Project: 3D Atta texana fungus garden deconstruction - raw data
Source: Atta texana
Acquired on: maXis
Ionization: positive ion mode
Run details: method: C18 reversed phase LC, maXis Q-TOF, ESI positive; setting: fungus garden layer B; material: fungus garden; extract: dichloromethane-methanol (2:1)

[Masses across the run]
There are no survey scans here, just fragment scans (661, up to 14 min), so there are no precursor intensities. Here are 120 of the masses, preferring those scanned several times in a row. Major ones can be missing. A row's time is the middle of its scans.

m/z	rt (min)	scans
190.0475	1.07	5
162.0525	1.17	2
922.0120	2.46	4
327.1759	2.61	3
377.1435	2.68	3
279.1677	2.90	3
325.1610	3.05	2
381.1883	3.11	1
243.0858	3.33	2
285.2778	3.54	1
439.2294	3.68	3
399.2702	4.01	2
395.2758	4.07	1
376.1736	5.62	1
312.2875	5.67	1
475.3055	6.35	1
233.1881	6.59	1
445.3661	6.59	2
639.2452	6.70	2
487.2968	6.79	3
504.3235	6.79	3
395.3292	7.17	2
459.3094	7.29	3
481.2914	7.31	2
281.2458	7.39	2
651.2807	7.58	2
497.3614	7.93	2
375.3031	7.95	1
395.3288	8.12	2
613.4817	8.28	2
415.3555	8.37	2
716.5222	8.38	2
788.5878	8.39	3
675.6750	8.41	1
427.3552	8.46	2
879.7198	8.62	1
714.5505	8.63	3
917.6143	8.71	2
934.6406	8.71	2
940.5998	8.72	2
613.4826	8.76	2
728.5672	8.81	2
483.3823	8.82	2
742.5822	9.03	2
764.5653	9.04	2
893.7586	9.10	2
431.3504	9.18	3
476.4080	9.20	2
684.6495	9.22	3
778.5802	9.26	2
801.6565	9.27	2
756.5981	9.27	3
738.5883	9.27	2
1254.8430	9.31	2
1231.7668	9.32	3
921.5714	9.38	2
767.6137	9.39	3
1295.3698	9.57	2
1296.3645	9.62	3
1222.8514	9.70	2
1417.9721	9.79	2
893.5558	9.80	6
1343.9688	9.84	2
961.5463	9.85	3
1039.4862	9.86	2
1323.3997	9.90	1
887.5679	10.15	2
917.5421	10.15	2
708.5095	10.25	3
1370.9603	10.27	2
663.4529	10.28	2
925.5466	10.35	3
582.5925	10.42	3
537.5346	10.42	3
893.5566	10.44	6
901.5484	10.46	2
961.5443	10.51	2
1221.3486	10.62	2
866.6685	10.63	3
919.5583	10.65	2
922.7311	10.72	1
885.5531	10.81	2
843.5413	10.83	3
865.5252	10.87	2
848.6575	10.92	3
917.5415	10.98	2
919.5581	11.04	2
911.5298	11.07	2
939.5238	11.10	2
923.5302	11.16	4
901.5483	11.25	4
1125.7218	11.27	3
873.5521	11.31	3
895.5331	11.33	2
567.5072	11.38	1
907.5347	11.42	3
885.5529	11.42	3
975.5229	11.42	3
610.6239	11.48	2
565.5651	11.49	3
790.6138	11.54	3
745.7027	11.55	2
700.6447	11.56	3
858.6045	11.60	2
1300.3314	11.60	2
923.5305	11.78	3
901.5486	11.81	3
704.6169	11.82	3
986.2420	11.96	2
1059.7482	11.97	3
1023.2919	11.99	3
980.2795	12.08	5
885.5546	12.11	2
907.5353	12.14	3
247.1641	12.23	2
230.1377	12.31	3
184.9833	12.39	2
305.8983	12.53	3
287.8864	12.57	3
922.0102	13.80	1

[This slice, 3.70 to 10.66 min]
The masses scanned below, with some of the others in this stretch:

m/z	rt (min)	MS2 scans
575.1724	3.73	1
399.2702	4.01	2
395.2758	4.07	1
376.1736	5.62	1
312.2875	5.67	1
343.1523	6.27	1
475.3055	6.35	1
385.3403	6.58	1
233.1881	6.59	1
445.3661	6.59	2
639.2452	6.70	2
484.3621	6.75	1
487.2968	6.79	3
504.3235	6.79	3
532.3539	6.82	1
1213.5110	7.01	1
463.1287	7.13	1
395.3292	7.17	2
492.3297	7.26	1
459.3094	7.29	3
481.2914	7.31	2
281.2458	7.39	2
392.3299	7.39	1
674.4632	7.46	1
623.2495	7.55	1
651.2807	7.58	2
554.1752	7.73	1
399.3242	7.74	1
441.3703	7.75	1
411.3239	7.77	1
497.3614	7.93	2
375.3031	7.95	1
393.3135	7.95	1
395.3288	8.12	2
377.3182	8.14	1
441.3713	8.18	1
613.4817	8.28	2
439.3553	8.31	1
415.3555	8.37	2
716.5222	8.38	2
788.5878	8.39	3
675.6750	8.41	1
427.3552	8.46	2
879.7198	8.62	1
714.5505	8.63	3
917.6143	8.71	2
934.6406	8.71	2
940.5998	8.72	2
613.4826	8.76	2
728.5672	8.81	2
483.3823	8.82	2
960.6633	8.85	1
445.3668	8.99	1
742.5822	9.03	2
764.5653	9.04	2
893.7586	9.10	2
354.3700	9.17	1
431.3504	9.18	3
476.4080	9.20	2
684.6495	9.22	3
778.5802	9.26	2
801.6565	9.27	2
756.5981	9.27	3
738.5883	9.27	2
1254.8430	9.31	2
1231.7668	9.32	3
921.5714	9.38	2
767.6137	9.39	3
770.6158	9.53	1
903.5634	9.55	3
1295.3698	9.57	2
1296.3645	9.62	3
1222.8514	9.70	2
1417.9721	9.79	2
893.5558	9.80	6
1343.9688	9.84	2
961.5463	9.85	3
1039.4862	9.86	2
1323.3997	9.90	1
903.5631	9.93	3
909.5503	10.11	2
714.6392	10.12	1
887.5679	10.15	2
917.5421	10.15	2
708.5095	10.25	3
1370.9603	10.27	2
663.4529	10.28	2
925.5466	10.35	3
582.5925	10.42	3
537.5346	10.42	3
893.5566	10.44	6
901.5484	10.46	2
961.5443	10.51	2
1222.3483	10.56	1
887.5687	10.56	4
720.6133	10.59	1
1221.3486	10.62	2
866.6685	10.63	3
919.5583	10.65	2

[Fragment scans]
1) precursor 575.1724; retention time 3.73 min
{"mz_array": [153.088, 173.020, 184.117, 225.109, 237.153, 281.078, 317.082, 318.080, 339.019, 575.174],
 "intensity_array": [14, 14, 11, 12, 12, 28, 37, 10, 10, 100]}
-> Composition C26H32NaO13+; not identified further. Confidence 0.93.
Peak formulas, by exact mass:
- 153.088 C7H14NaO2+
- 173.020 C8H6NaO3+
- 225.109 C10H18NaO4+
- 281.078 C15H14NaO4+
- 317.082 C11H18NaO9+
- 339.019 C10H11O13+
- 575.174 C26H32NaO13+ precursor

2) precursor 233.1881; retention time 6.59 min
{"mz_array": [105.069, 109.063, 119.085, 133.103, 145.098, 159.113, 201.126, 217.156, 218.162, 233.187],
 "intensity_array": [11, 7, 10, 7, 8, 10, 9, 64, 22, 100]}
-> Fragments with one fitting formula: 119.085 C9H11+.

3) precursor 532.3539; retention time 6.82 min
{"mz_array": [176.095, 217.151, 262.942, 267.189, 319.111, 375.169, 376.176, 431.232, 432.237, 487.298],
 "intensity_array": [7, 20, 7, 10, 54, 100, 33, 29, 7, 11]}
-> Precursor loses C2H7N to 487.298.

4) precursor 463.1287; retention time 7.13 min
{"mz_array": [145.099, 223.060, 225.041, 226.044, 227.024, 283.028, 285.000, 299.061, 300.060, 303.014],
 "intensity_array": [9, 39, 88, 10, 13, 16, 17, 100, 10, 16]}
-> Composition C23H22F3N2O3S+; not identified further. Confidence 1.00.
Peak formulas, by exact mass:
- 223.060 C9H13F2O2S+
- 283.028 C13H8F3NOS+•
- 299.061 C16H9F2N2O2+

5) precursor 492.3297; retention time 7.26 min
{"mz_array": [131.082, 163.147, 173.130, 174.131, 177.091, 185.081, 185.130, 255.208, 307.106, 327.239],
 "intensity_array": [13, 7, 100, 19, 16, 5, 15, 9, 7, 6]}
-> Ion formula probably C28H46NO6+. This scan alone may not settle the call. Much of the strong signal is not assigned to this ion.

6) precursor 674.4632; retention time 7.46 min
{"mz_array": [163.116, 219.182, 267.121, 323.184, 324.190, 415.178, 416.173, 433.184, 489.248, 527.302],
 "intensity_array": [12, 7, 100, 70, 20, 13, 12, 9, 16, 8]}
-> Ion formula probably C39H64NO8+. This ion alone may not settle the call.

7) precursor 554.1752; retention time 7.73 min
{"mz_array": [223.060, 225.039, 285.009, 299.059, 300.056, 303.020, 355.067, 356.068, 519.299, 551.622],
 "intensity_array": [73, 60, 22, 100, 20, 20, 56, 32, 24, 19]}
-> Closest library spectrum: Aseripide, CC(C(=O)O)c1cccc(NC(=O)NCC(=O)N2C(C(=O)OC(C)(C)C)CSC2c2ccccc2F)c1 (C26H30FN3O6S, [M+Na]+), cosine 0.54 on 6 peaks; too weak to name it.

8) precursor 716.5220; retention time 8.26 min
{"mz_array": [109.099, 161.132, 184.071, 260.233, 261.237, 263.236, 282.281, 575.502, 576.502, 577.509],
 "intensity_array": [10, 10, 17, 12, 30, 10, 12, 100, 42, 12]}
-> Composition C39H75NO8P+; not identified further. Confidence 1.00. Likely class: Glycerophospholipids.
Peak formulas, by exact mass:
- 161.132 C12H17+
- 263.236 C18H31O+
- 575.502 C37H67O4+

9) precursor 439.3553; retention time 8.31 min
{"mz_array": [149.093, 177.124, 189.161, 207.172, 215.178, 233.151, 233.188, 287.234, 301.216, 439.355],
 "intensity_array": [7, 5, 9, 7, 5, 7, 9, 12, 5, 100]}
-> Ion formula probably C30H47O2+. This scan alone may not settle the call.

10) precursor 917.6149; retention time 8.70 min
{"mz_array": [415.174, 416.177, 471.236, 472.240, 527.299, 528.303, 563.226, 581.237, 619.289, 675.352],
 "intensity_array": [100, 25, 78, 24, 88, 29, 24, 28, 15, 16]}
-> Tentatively CC(C)(C)c1cc(CCC(=O)OCC(CO)(COC(=O)CCc2cc(C(C)(C)C)c(O)c(C(C)(C)C)c2)COC(=O)CCc2cc(C(C)(C)C)c(O)c(C(C)(C)C)c2)cc(C(C)(C)C)c1O (C56H84O10, [M+H]+). This scan alone may not settle the call. Confidence 0.60.
Candidates for C56H84O10 [M+H]+, with the chance of each:
- CC(C)(C)c1cc(CCC(=O)OCC(CO)(COC(=O)CCc2cc(C(C)(C)C)c(O)c(C(C)(C)C)c2)COC(=O)CCc2cc(C(C)(C)C)c(O)c(C(C)(C)C)c2)cc(C(C)(C)C)c1O: 0.60
- none of these: 0.40
Peak formulas, by exact mass:
- 415.174 C23H27O7+
- 471.236 C27H35O7+
- 527.299 C31H43O7+
- 563.226 C32H35O9+
- 581.237 C32H37O10+
- 619.289 C36H43O9+
- 675.352 C40H51O9+

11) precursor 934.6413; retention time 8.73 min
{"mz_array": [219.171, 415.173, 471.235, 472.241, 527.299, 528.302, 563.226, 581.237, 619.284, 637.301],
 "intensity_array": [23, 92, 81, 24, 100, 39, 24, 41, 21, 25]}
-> Comes out with scan 10, and the two masses fit one molecule, C56H84O10, as [M+H]+ there and [M+NH4]+ here. So this ion is probably C56H88NO10+.
Peak formulas, by exact mass:
- 415.173 C23H27O7+
- 471.235 C27H35O7+
- 527.299 C31H43O7+
- 581.237 C32H37O10+
- 637.301 C36H45O10+

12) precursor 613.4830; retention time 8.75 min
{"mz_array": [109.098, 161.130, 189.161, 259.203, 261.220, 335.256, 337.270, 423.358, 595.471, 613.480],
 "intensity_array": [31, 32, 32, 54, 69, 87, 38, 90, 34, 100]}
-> Composition C39H65O5+; not identified further. This scan alone may not settle the call. Much of the strong signal is not assigned to this ion.

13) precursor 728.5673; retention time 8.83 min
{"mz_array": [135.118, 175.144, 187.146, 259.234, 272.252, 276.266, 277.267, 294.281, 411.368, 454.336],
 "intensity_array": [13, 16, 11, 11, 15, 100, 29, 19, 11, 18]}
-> Composition C41H78NO9+; not identified further. This scan alone may not settle the call.

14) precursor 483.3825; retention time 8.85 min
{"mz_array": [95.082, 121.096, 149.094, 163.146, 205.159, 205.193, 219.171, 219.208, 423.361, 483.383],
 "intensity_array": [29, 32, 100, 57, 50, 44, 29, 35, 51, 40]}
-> Ion formula probably C32H51O3+. This scan alone may not settle the call. Much of the strong signal is not assigned to this ion.

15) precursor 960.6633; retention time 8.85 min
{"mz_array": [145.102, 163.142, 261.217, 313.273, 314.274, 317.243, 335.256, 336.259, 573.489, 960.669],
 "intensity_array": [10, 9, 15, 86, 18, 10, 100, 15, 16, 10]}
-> Fragments with one fitting formula: 145.102 C11H13+.

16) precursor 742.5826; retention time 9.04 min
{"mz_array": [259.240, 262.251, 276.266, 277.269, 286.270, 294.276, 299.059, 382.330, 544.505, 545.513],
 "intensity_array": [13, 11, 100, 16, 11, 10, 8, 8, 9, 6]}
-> Ion formula probably C42H80NO9+. This scan alone may not settle the call.

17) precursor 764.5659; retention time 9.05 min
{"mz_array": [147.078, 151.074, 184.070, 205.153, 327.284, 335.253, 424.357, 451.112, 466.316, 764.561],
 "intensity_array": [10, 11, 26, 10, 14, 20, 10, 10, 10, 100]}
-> No annotation.

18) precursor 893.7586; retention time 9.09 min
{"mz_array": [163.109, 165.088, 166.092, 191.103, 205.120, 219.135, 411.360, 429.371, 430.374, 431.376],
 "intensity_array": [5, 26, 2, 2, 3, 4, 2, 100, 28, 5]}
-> Composition C58H101O6+; not identified further. This scan alone may not settle the call. Confidence 0.94.
Peak formulas, by exact mass:
- 429.371 C29H49O2+

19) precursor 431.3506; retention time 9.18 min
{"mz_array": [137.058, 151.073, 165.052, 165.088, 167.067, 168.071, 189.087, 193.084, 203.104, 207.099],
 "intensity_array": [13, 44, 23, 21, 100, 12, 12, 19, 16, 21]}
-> Ion formula probably C28H47O3+. Possibly formed in the source. Much of the strong signal is not assigned to this ion.

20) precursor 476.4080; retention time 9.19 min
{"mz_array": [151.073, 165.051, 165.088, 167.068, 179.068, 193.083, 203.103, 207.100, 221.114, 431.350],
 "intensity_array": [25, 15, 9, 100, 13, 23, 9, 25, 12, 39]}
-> Ion formula probably C30H54NO3+. This scan alone may not settle the call. Much of the strong signal is not assigned to this ion.

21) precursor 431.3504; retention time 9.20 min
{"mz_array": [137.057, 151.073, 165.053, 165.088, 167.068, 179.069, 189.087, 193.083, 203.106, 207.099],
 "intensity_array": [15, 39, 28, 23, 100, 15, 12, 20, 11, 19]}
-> Ion formula probably C28H47O3+. Possibly formed in the source. Much of the strong signal is not assigned to this ion.

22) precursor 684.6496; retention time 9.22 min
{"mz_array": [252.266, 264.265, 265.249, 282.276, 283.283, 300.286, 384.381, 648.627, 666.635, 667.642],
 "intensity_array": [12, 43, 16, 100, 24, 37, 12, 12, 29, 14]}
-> Composition C42H86NO5+; not identified further. This scan alone may not settle the call.

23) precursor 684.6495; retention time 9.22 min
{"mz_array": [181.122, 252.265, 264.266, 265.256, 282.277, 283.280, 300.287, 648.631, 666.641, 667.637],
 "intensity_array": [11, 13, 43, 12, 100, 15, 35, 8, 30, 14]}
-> Composition C42H86NO5+; not identified further. This scan alone may not settle the call.

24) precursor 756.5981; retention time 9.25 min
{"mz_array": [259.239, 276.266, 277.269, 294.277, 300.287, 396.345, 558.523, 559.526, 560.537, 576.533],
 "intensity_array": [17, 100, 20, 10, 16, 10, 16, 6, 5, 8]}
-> Ion formula probably C43H82NO9+. This ion alone may not settle the call.

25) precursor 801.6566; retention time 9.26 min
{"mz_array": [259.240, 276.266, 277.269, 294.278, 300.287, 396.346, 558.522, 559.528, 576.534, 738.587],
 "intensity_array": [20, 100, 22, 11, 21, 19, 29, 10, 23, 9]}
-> Ion formula probably C45H89N2O9+.

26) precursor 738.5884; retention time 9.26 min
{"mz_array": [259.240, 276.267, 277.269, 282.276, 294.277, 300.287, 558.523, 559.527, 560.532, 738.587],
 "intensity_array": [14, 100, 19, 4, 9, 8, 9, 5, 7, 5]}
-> Composition C43H80NO8+; not identified further. This scan alone may not settle the call.

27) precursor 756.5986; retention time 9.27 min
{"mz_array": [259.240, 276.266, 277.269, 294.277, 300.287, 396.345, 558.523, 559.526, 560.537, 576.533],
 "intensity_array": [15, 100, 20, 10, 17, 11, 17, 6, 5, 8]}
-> Ion formula probably C43H82NO9+. This ion alone may not settle the call.

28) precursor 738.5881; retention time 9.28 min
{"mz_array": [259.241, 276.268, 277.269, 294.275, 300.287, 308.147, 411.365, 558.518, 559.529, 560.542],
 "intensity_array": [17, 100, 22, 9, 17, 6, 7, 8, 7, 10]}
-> Composition C43H80NO8+; not identified further. Confidence 0.98. Likely class: Sphingolipids.
Peak formulas, by exact mass:
- 259.241 C19H31+
- 276.268 C19H34N+
- 559.529 C34H71O5+
- 560.542 C37H70NO2+

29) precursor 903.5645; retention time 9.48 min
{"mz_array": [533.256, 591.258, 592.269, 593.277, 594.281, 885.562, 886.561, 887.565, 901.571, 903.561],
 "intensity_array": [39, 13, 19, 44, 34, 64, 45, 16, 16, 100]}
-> C55H75N4O7+; most likely C55H74N4O7 as [M+H]+. No structure assigned. Confidence 0.89. Likely class: Tetrapyrroles and derivatives. This scan alone may not settle the call.
Peak formulas, by exact mass:
- 533.256 C33H33N4O3+
- 591.258 C35H35N4O5+
- 592.269 C37H38NO6+
- 593.277 C35H37N4O5+
- 594.281 C35H38N4O5+•
- 886.561 C55H74N4O6+•
- 903.561 C55H75N4O7+ precursor

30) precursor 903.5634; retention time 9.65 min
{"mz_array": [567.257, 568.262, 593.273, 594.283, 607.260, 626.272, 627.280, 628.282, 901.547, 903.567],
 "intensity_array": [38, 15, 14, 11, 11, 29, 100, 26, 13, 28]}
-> Ion formula probably C55H75N4O7+. Confidence 0.81. Likely class: Tetrapyrroles and derivatives.
Peak formulas, by exact mass:
- 567.257 C33H35N4O5+
- 593.273 C35H37N4O5+
- 594.283 C37H40NO6+
- 626.272 C35H38N4O7+•
- 627.280 C35H39N4O7+
- 903.567 C55H75N4O7+ precursor

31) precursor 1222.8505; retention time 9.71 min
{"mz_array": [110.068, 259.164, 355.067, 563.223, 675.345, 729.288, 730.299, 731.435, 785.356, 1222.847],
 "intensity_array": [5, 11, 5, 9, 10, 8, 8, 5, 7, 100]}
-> Reads as siloxane background ion. This scan alone may not settle the call. Confidence 0.93.

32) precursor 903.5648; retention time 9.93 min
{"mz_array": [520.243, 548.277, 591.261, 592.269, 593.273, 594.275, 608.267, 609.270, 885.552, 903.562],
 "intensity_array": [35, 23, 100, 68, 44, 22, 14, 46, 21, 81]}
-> C55H75N4O7+; most likely C55H74N4O7 as [M+H]+. No structure assigned. Confidence 0.85. Likely class: Tetrapyrroles and derivatives.
Peak formulas, by exact mass:
- 520.243 C29H34N3O6+
- 591.261 C35H35N4O5+
- 592.269 C37H38NO6+
- 593.273 C35H37N4O5+
- 608.267 C37H38NO7+
- 609.270 C35H37N4O6+
- 885.552 C55H73N4O6+
- 903.562 C55H75N4O7+ precursor

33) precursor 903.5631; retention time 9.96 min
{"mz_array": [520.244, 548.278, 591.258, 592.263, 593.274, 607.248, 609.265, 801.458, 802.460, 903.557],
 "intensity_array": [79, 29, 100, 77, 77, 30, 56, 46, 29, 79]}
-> C55H75N4O7+; most likely C55H74N4O7 as [M+H]+. No structure assigned. Confidence 0.80.
Peak formulas, by exact mass:
- 520.244 C29H34N3O6+
- 548.278 C36H38NO4+
- 591.258 C35H35N4O5+
- 593.274 C35H37N4O5+
- 801.458 C49H61N4O6+
- 903.557 C55H75N4O7+ precursor

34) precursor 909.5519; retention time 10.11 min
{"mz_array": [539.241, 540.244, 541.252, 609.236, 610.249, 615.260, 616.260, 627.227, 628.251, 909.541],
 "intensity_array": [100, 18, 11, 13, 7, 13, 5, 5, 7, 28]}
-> C55H74N4NaO6+; most likely C55H74N4O6 as [M+Na]+. No structure assigned. Confidence 0.86. Likely class: Tetrapyrroles and derivatives. This ion alone may not settle the call.
Peak formulas, by exact mass:
- 541.252 C30H36N3NaO5+•
- 609.236 C37H34N2NaO5+
- 909.541 C55H74N4NaO6+ precursor

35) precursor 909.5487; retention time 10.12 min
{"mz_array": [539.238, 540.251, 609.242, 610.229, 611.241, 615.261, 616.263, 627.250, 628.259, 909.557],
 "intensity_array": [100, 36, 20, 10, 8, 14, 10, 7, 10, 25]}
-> C55H74N4NaO6+; most likely C55H74N4O6 as [M+Na]+. No structure assigned. Confidence 0.91. Likely class: Tetrapyrroles and derivatives. This ion alone may not settle the call.
Peak formulas, by exact mass:
- 539.238 C32H36NaO6+
- 610.229 C36H33N3NaO5+
- 611.241 C38H36NaO6+
- 615.261 C37H35N4O5+
- 909.557 C55H74N4NaO6+ precursor

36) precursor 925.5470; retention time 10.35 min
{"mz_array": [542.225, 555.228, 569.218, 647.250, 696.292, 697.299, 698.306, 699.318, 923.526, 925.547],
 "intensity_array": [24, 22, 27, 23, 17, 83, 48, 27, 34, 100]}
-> Ion formula probably C55H74N4NaO7+. This ion alone may not settle the call. Confidence 0.65.
Peak formulas, by exact mass:
- 542.225 C29H33N3NaO6+
- 555.228 C36H31N2O4+
- 569.218 C33H30N4NaO4+
- 696.292 C42H43NNaO7+
- 697.299 C40H42N4NaO6+
- 698.306 C42H45NNaO7+
- 699.318 C42H46NNaO7+•
- 925.547 C55H74N4NaO7+ precursor

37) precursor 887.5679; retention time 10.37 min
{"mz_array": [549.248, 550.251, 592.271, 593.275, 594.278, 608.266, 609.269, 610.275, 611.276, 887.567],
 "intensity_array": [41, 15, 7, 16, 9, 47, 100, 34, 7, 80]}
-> Ion formula probably C55H75N4O6+. Confidence 0.73. Likely class: Tetrapyrroles and derivatives. This scan alone may not settle the call.
Peak formulas, by exact mass:
- 549.248 C33H33N4O4+
- 592.271 C37H38NO6+
- 593.275 C35H37N4O5+
- 609.269 C35H37N4O6+
- 887.567 C55H75N4O6+ precursor

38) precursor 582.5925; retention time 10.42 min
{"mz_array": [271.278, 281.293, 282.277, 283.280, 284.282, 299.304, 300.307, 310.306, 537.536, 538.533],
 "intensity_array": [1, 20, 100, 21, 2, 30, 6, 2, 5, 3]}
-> Ion formula probably C36H76N3O2+. This scan alone may not settle the call.

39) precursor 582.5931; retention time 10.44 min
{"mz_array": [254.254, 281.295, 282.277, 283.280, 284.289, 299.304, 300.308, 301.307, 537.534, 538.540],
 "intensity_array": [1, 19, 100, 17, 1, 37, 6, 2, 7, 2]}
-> Ion formula probably C36H76N3O2+.

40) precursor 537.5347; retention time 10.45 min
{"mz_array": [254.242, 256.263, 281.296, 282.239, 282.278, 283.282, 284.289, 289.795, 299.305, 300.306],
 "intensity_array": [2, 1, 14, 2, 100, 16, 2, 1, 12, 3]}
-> Tentatively N-[2-(hexadecanoylamino)ethyl]hexadecanamide, CCCCCCCCCCCCCCCC(=O)NCCNC(=O)CCCCCCCCCCCCCCC or a related isomer (C34H68N2O2, [M+H]+). Confidence 0.68. Likely class: Fatty Acyls.
Peak formulas, by exact mass:
- 281.296 C18H37N2+
- 282.278 C18H36NO+
- 299.305 C18H39N2O+

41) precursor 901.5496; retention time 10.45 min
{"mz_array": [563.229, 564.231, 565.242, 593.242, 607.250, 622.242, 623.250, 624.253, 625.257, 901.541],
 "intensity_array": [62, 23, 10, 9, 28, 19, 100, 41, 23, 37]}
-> Reads as siloxane background ion. This scan alone may not settle the call. Confidence 0.93.

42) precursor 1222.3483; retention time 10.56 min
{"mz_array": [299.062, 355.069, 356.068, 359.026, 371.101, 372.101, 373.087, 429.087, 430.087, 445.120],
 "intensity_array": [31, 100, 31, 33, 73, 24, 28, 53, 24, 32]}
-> Reads as siloxane background ion. Confidence 0.95.

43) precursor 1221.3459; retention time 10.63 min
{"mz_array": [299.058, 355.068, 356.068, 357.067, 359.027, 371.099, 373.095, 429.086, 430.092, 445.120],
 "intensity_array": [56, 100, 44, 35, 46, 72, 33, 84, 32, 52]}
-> Reads as siloxane background ion. Confidence 0.95.

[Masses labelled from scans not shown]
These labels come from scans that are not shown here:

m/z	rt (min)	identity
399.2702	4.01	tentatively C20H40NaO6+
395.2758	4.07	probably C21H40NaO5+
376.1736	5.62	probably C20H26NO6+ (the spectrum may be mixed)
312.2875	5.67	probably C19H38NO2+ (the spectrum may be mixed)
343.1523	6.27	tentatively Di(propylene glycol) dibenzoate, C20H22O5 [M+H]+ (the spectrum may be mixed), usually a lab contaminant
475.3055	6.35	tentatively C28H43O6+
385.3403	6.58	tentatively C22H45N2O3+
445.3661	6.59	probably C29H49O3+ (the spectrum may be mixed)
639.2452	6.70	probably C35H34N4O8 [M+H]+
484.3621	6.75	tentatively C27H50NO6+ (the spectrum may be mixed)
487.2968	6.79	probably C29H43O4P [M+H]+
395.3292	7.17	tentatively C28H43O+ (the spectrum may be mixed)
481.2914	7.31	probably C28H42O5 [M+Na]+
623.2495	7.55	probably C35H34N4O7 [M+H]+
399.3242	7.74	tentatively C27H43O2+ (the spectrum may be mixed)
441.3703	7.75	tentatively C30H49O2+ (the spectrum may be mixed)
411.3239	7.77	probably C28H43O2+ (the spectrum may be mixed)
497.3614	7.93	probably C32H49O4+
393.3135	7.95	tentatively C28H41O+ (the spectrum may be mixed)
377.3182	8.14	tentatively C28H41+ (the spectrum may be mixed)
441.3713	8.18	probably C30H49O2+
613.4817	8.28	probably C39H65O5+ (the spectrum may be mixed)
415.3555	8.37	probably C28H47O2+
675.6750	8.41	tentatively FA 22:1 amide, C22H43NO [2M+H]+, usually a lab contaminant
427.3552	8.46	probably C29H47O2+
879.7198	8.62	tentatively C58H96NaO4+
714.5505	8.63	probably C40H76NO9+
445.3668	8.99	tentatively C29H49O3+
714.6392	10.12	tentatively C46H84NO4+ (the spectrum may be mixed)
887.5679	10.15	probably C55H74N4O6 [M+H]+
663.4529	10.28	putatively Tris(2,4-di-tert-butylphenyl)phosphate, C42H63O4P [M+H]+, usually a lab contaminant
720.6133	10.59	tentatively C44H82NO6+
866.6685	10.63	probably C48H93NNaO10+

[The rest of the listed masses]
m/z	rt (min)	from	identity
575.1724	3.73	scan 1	C26H32NaO13+
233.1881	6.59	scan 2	unknown
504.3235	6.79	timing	probably [M+NH4]+ of the molecule that gives 487.2968 (C29H43O4P)
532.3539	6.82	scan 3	unknown
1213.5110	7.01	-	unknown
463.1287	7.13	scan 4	C23H22F3N2O3S+
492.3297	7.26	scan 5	tentatively C28H46NO6+ (the spectrum may be mixed)
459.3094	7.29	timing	probably [M+H]+ of the molecule that gives 481.2914 (C28H42O5)
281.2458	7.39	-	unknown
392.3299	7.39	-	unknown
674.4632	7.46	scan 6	tentatively C39H64NO8+
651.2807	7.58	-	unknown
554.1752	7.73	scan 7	unknown
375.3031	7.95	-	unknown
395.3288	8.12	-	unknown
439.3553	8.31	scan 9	tentatively C30H47O2+
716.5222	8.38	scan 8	C39H75NO8P+
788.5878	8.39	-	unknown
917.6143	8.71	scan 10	tentatively CC(C)(C)c1cc(CCC(=O)OCC(CO)(COC(=O)CCc2cc(C(C)(C)C)c(O)c(C(C)(C)C)c2)COC(=O)CCc2cc(C(C)(C)C)c(O)c(C(C)(C)C)c2)cc(C(C)(C)C)c1O, C56H84O10 [M+H]+, usually a lab contaminant
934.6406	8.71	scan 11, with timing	probably [M+NH4]+ of the molecule that gives 917.6143 (C56H84O10), usually a lab contaminant
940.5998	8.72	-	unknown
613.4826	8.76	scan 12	probably C39H65O5+ (the spectrum may be mixed)
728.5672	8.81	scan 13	probably C41H78NO9+
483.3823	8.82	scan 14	tentatively C32H51O3+ (the spectrum may be mixed)
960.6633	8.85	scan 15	unknown
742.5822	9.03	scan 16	tentatively C42H80NO9+
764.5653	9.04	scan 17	unknown
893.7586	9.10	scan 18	probably C58H101O6+
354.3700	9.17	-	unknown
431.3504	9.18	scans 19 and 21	tentatively C28H47O3+ (the spectrum may be mixed)
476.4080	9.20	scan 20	tentatively C30H54NO3+ (the spectrum may be mixed)
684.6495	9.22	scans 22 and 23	probably C42H86NO5+
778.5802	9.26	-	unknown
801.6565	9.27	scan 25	tentatively C45H89N2O9+
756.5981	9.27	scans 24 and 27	tentatively C43H82NO9+
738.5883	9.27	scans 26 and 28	probably C43H80NO8+
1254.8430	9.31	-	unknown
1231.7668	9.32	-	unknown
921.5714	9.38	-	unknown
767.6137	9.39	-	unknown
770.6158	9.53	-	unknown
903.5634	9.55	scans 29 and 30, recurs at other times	probably C55H74N4O7 [M+H]+ (perhaps background, or a peak's tail)
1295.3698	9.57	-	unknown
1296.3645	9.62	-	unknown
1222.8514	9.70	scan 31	probably a siloxane background ion
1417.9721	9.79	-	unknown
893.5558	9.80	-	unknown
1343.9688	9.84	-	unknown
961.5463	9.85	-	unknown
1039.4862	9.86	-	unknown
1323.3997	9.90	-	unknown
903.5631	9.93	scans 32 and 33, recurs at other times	probably C55H74N4O7 [M+H]+ (perhaps background, or a peak's tail)
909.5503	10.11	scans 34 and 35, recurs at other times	probably C55H74N4O6 [M+Na]+ (perhaps background, or a peak's tail)
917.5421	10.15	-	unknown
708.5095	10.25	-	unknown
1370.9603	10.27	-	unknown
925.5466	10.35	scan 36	tentatively C55H74N4NaO7+
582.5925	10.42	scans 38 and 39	tentatively C36H76N3O2+
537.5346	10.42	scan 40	tentatively N-[2-(hexadecanoylamino)ethyl]hexadecanamide or an isomer, C34H68N2O2 [M+H]+, usually a lab contaminant
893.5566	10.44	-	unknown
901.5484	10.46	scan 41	probably a siloxane background ion
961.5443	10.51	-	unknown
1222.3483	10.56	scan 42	probably a siloxane background ion
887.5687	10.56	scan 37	tentatively C55H75N4O6+
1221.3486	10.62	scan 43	probably a siloxane background ion
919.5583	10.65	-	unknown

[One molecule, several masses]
- At 6.79 min, 2 masses probably come from one molecule, C29H43O4P: 487.2968 [M+H]+ and 504.3235 [M+NH4]+.
- At 7.31 min, 2 masses probably come from one molecule, C28H42O5: 481.2914 [M+Na]+ and 459.3094 [M+H]+.
- At 8.71 min, 2 masses probably come from one molecule, tentatively CC(C)(C)c1cc(CCC(=O)OCC(CO)(COC(=O)CCc2cc(C(C)(C)C)c(O)c(C(C)(C)C)c2)COC(=O)CCc2cc(C(C)(C)C)c(O)c(C(C)(C)C)c2)cc(C(C)(C)C)c1O (C56H84O10), usually a lab contaminant: 917.6143 [M+H]+ and 934.6406 [M+NH4]+.